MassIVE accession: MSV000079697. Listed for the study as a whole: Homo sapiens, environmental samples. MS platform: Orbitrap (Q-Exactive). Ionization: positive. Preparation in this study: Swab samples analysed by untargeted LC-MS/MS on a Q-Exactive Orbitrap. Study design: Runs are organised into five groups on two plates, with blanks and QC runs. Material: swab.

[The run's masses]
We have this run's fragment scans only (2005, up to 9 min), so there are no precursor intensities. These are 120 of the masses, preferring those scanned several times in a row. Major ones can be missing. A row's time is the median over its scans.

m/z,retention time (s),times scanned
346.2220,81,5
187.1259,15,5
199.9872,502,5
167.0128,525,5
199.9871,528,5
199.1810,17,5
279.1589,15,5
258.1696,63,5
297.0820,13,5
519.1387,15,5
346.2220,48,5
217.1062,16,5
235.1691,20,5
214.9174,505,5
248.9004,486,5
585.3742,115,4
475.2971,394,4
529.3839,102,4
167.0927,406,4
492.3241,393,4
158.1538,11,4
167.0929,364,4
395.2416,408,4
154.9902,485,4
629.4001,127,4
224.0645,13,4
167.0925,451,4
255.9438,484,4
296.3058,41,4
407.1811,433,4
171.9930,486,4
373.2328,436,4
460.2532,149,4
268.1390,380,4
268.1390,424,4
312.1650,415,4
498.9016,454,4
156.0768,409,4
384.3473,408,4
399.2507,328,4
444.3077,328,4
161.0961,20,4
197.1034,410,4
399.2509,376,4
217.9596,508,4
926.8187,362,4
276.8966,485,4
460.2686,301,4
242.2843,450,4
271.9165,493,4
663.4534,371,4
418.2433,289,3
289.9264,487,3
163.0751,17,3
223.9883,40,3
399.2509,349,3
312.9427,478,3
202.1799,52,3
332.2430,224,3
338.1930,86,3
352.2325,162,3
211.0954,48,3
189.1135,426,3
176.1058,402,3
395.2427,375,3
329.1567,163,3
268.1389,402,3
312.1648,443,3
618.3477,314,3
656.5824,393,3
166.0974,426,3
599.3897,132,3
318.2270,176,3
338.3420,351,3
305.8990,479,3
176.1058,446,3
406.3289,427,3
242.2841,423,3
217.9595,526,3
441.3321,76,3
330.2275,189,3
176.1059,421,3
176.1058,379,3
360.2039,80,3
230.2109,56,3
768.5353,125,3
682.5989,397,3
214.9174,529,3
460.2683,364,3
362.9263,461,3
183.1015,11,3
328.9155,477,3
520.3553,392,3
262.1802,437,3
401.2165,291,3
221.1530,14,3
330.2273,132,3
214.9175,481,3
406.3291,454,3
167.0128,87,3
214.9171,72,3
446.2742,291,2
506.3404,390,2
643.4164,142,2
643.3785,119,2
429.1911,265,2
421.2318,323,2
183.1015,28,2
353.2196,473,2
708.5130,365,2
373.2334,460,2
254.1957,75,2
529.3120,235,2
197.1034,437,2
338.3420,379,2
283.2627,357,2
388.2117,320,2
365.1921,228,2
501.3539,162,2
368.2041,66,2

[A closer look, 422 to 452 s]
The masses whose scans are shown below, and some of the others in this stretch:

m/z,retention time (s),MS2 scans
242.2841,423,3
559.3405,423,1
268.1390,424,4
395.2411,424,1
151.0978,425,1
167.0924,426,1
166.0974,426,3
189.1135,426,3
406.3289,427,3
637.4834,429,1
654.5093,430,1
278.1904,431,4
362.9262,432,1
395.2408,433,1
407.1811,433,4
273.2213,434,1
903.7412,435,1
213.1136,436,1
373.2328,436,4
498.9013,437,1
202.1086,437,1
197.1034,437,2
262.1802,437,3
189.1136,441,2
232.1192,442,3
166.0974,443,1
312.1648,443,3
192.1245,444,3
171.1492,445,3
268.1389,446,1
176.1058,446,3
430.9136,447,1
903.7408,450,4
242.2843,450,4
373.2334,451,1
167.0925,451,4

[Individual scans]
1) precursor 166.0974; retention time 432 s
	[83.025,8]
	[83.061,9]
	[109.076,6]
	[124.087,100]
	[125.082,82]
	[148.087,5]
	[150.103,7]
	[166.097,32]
C8H12N3O+; most likely C8H11N3O as [M+H]+. No structure assigned. Estimated probability 0.88.
Peak assignments: 166.097: C8H12N3O+ precursor; 148.087: C8H10N3+; 124.087: C6H10N3+; 109.076: C6H9N2+; 83.061: C4H7N2+; 83.025: C3H3N2O+
Candidates for C8H11N3O [M+H]+, with the chance of each: 9% N-(2,5-dimethylpyrimidin-4-yl)acetamide, CC(=O)Nc1nc(C)ncc1C (in silico); 4% CC(=O)Nc1cnc(C)nc1C (in silico); 4% CC(=O)Nc1nc(C)cnc1C (in silico); 83% none of these

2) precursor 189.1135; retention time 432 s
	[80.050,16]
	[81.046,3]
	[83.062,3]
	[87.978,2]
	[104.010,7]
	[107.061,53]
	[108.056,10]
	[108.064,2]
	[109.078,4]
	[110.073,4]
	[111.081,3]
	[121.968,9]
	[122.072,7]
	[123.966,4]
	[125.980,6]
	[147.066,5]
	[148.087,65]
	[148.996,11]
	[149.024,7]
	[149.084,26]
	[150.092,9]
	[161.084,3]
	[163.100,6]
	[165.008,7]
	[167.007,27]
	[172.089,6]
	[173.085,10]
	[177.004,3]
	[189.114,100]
Ion formula probably C10H13N4+. Estimated probability 0.88.
Peak assignments: 189.114: C10H13N4+ precursor; 148.087: C8H10N3+; 147.066: C7H7N4+; 122.072: C6H8N3+; 108.056: C5H6N3+; 107.061: C6H7N2+; 80.050: C5H6N+

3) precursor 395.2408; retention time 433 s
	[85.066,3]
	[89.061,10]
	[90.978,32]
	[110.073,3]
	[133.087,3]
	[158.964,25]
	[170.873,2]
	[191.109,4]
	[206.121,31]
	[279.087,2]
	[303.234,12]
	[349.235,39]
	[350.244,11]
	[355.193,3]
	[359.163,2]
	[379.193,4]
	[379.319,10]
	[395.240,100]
Ion formula probably C20H36NaO6+. This scan alone may not settle the call.

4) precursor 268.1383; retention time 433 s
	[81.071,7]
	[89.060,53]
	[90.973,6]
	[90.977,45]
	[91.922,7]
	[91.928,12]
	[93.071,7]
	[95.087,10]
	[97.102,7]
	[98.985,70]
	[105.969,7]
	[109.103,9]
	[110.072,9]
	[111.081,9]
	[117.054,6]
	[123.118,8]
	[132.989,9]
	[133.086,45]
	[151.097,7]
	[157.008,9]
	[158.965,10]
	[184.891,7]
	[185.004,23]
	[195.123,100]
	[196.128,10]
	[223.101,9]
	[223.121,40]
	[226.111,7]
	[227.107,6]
Ion formula probably C10H22NO7+. This spectrum alone may not be enough to confirm it. Estimated probability 0.55.
Peak assignments: 195.123: C8H19O5+; 151.097: C6H15O4+; 133.086: C6H13O3+; 117.054: C5H9O3+; 111.081: C7H11O+; 95.087: C7H11+; 93.071: C7H9+; 89.060: C4H9O2+; 81.071: C6H9+

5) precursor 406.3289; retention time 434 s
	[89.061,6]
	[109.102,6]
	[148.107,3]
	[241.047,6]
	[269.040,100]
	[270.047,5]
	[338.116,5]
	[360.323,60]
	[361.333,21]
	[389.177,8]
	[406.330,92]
Ion formula probably C23H45NNaO3+. This scan alone may not settle the call.

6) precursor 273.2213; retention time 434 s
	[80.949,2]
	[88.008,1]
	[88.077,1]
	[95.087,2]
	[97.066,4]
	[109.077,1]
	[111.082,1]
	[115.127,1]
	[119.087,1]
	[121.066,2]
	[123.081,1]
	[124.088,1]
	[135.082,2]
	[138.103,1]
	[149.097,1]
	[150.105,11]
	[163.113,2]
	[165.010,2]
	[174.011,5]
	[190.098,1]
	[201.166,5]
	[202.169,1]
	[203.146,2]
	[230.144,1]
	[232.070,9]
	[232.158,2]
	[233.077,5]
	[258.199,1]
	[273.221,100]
C19H29O+; most likely C19H28O as [M+H]+. No structure assigned.

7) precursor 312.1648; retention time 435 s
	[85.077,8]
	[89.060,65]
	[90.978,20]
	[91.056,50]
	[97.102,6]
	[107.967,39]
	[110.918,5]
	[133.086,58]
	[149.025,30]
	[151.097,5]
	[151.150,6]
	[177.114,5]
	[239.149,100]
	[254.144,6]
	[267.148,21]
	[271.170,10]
Fragments with one fitting formula: 89.060 C4H9O2+. Commonly read as 89.060 (polyethylene glycol unit), though other structures fit. Tentative formulas, best first: C12H26NO8+ 0.29. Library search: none.

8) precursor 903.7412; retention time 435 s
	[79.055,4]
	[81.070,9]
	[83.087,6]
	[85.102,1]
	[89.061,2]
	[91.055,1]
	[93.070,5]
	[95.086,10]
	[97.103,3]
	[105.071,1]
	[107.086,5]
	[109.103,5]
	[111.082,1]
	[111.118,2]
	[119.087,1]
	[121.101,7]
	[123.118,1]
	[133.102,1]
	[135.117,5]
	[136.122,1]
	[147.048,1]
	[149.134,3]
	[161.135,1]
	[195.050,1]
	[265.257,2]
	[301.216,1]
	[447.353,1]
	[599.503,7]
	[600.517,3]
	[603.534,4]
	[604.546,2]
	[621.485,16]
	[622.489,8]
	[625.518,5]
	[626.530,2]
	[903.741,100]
C57H100NaO6+; most likely C57H100O6 as [M+Na]+. No structure assigned. Estimated probability 0.81. Class: Glycerolipids.
Peak assignments: 903.741: C57H100NaO6+ precursor; 626.530: C41H70O4+•; 625.518: C39H70NaO4+; 621.485: C39H66NaO4+; 604.546: C39H72O4+•; 301.216: C20H29O2+; 135.117: C10H15+; 133.102: C10H13+; 121.101: C9H13+; 107.086: C8H11+; 95.086: C7H11+; 93.070: C7H9+; 91.055: C7H7+; 85.102: C6H13+; 81.070: C6H9+; 79.055: C6H7+

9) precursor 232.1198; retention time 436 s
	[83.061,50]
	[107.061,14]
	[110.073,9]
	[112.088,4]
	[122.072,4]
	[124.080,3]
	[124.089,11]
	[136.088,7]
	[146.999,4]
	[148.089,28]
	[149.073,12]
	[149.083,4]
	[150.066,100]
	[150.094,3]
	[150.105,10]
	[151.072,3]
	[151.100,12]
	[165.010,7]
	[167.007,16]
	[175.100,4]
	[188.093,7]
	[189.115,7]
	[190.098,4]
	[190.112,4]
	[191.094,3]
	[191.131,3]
Ion formula probably C11H14N5O+. Another ion of the same compound would help confirm this. Estimated probability 0.82.
Peak assignments: 190.098: C10H12N3O+; 188.093: C9H10N5+; 151.100: C9H13NO+•; 150.066: C7H8N3O+; 136.088: C7H10N3+; 107.061: C6H7N2+; 83.061: C4H7N2+

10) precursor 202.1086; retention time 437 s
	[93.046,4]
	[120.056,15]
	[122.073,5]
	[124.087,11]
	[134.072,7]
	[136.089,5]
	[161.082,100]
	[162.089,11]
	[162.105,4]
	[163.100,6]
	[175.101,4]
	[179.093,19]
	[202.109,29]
Ion formula C10H12N5+; adduct and structure open. This scan alone may not settle the call. Estimated probability 0.98.
Peak assignments: 202.109: C10H12N5+ precursor; 161.082: C8H9N4+; 134.072: C7H8N3+; 124.087: C6H10N3+; 120.056: C6H6N3+

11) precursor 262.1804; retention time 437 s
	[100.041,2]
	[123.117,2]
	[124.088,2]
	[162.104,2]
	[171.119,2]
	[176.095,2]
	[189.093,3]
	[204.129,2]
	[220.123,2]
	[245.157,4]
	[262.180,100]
Ion formula probably C16H24NO2+.

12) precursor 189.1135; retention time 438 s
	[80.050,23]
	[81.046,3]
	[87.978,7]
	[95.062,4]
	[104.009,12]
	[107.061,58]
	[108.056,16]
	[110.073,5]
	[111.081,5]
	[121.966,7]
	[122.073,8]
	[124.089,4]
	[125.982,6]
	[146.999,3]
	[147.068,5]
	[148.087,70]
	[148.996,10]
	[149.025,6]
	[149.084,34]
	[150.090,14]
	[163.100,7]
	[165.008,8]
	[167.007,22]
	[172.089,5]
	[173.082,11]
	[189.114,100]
Ion formula probably C10H13N4+. Estimated probability 0.88.
Peak assignments: 189.114: C10H13N4+ precursor; 173.082: C9H9N4+; 148.087: C8H10N3+; 108.056: C5H6N3+; 107.061: C6H7N2+; 95.062: C5H7N2+; 80.050: C5H6N+

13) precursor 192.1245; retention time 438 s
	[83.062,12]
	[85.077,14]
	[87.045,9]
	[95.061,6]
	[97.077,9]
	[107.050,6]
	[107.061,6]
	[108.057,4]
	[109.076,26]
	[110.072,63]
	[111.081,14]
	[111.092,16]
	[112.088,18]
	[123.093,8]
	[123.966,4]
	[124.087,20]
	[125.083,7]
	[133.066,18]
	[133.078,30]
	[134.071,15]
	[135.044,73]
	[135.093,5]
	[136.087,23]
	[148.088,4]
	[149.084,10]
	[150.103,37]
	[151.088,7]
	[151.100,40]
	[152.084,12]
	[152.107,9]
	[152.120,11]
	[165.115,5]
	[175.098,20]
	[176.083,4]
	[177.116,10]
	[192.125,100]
Ion formula C9H14N5+; adduct and structure open.

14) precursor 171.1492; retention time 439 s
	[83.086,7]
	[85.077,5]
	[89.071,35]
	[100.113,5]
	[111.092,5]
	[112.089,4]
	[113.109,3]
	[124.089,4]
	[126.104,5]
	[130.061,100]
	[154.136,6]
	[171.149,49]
C9H19N2O+; most likely C9H18N2O as [M+H]+. No structure assigned. Some main peaks are unassigned, so the spectrum may be mixed.

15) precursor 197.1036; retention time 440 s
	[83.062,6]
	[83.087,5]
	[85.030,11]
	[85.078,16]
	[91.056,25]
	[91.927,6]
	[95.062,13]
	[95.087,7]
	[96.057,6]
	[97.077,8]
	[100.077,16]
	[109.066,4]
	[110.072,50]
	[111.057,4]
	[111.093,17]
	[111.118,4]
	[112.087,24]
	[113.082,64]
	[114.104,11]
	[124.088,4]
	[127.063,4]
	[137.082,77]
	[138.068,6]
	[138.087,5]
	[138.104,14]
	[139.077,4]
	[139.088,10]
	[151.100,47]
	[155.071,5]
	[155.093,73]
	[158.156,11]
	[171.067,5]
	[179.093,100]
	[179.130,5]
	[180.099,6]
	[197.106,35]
C8H13N4O2+; most likely C8H12N4O2 as [M+H]+. No structure assigned. Estimated probability 0.87.
Peak assignments: 179.093: C8H11N4O+; 155.093: C6H11N4O+; 139.088: C7H11N2O+; 137.082: C6H9N4+; 124.088: C6H10N3+; 114.104: C5H12N3+; 113.082: C4H9N4+; 112.087: C5H10N3+; 110.072: C5H8N3+; 97.077: C5H9N2+; 85.030: C4H5O2+

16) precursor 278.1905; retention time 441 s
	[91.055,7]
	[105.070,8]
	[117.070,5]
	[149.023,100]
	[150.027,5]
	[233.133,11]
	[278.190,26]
Ion formula C20H24N+; adduct and structure open. Some main peaks are unassigned, so the spectrum may be mixed.

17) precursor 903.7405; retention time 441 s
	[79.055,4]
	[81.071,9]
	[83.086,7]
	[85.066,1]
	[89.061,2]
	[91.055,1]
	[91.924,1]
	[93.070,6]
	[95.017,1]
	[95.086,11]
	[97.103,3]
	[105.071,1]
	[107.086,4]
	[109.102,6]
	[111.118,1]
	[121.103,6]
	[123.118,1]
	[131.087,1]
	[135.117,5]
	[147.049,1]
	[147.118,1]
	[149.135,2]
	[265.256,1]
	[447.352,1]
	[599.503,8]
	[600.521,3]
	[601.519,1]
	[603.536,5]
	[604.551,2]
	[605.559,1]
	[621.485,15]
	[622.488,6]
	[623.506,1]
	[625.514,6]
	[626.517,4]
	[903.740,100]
C57H100NaO6+; most likely C57H100O6 as [M+Na]+. No structure assigned. Estimated probability 0.80. Class: Glycerolipids.
Peak assignments: 903.740: C57H100NaO6+ precursor; 621.485: C39H66NaO4+; 147.118: C11H15+; 135.117: C10H15+; 111.118: C8H15+; 109.102: C8H13+; 107.086: C8H11+; 105.071: C8H9+; 95.086: C7H11+; 93.070: C7H9+; 91.055: C7H7+; 85.066: C5H9O+; 83.086: C6H11+; 81.071: C6H9+; 79.055: C6H7+

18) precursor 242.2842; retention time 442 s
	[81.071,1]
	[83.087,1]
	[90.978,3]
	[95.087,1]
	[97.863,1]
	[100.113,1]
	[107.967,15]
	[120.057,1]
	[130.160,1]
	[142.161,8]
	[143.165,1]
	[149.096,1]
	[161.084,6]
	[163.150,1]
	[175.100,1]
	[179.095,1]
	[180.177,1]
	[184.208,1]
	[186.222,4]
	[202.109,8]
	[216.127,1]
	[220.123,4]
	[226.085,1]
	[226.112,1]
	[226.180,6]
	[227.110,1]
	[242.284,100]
Ion formula C16H36N+; adduct and structure open.

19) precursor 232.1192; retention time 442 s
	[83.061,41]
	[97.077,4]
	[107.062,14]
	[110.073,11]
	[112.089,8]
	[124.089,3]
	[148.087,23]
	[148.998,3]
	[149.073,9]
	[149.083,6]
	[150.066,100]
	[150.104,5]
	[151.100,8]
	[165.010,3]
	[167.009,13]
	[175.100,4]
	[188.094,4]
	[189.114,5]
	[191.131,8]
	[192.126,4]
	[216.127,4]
Tentative formulas, best first: C11H14N5O+ 0.60. The first would be C11H13N5O as [M+H]+. Assuming C11H14N5O+: fragments: 189.114 C10H13N4+, 150.066 C7H8N3O+, 149.083 C7H9N4+, 148.087 C8H10N3+, 97.077 C5H9N2+, 83.061 C4H7N2+. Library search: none.

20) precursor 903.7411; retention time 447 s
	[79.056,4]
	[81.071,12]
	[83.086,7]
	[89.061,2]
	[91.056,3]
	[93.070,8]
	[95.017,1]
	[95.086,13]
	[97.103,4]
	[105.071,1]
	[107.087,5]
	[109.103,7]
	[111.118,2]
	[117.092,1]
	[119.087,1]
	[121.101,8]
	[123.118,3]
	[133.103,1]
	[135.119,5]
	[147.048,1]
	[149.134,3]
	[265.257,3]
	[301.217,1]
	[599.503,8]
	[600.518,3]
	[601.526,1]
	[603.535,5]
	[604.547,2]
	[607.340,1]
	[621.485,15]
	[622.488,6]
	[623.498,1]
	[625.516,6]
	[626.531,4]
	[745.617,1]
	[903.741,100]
C57H100NaO6+; most likely C57H100O6 as [M+Na]+. No structure assigned. Estimated probability 0.92.
Peak assignments: 903.741: C57H100NaO6+ precursor; 626.531: C41H70O4+•; 625.516: C39H70NaO4+; 621.485: C39H66NaO4+; 604.547: C39H72O4+•; 301.217: C20H29O2+; 133.103: C10H13+; 121.101: C9H13+; 119.087: C9H11+; 105.071: C8H9+; 95.086: C7H11+; 93.070: C7H9+; 83.086: C6H11+; 81.071: C6H9+

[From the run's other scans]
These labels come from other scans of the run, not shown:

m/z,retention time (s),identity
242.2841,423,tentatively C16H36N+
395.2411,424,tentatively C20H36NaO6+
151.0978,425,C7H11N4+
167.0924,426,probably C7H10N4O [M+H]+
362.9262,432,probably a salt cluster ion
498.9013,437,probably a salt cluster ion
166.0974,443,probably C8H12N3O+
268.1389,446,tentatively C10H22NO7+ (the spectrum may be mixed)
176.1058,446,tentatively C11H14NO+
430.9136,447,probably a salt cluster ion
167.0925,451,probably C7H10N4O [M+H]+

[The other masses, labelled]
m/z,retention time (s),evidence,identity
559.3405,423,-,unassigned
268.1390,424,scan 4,tentatively C10H22NO7+
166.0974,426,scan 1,probably C8H11N3O [M+H]+
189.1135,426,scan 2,tentatively C10H13N4+
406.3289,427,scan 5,tentatively C23H45NNaO3+
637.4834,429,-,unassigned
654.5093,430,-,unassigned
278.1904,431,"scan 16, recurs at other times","probably C20H24N+ (the spectrum may be mixed) (perhaps background, or a peak's tail)"
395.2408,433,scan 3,tentatively C20H36NaO6+
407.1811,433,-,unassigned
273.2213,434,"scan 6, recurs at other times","probably C19H28O [M+H]+ (perhaps background, or a peak's tail)"
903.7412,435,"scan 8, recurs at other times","probably C57H100O6 [M+Na]+ (perhaps background, or a peak's tail)"
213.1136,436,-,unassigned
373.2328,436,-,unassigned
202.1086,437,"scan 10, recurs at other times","probably C10H12N5+ (perhaps background, or a peak's tail)"
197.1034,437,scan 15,probably C8H12N4O2 [M+H]+
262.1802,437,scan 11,tentatively C16H24NO2+
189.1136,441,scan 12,tentatively C10H13N4+
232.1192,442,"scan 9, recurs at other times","tentatively C11H14N5O+ (perhaps background, or a peak's tail)"
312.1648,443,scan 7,unassigned
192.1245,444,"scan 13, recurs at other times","probably C9H14N5+ (perhaps background, or a peak's tail)"
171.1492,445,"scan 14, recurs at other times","probably C9H18N2O [M+H]+ (the spectrum may be mixed) (perhaps background, or a peak's tail)"
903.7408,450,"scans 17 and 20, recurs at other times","probably C57H100O6 [M+Na]+ (perhaps background, or a peak's tail)"
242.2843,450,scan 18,probably C16H36N+
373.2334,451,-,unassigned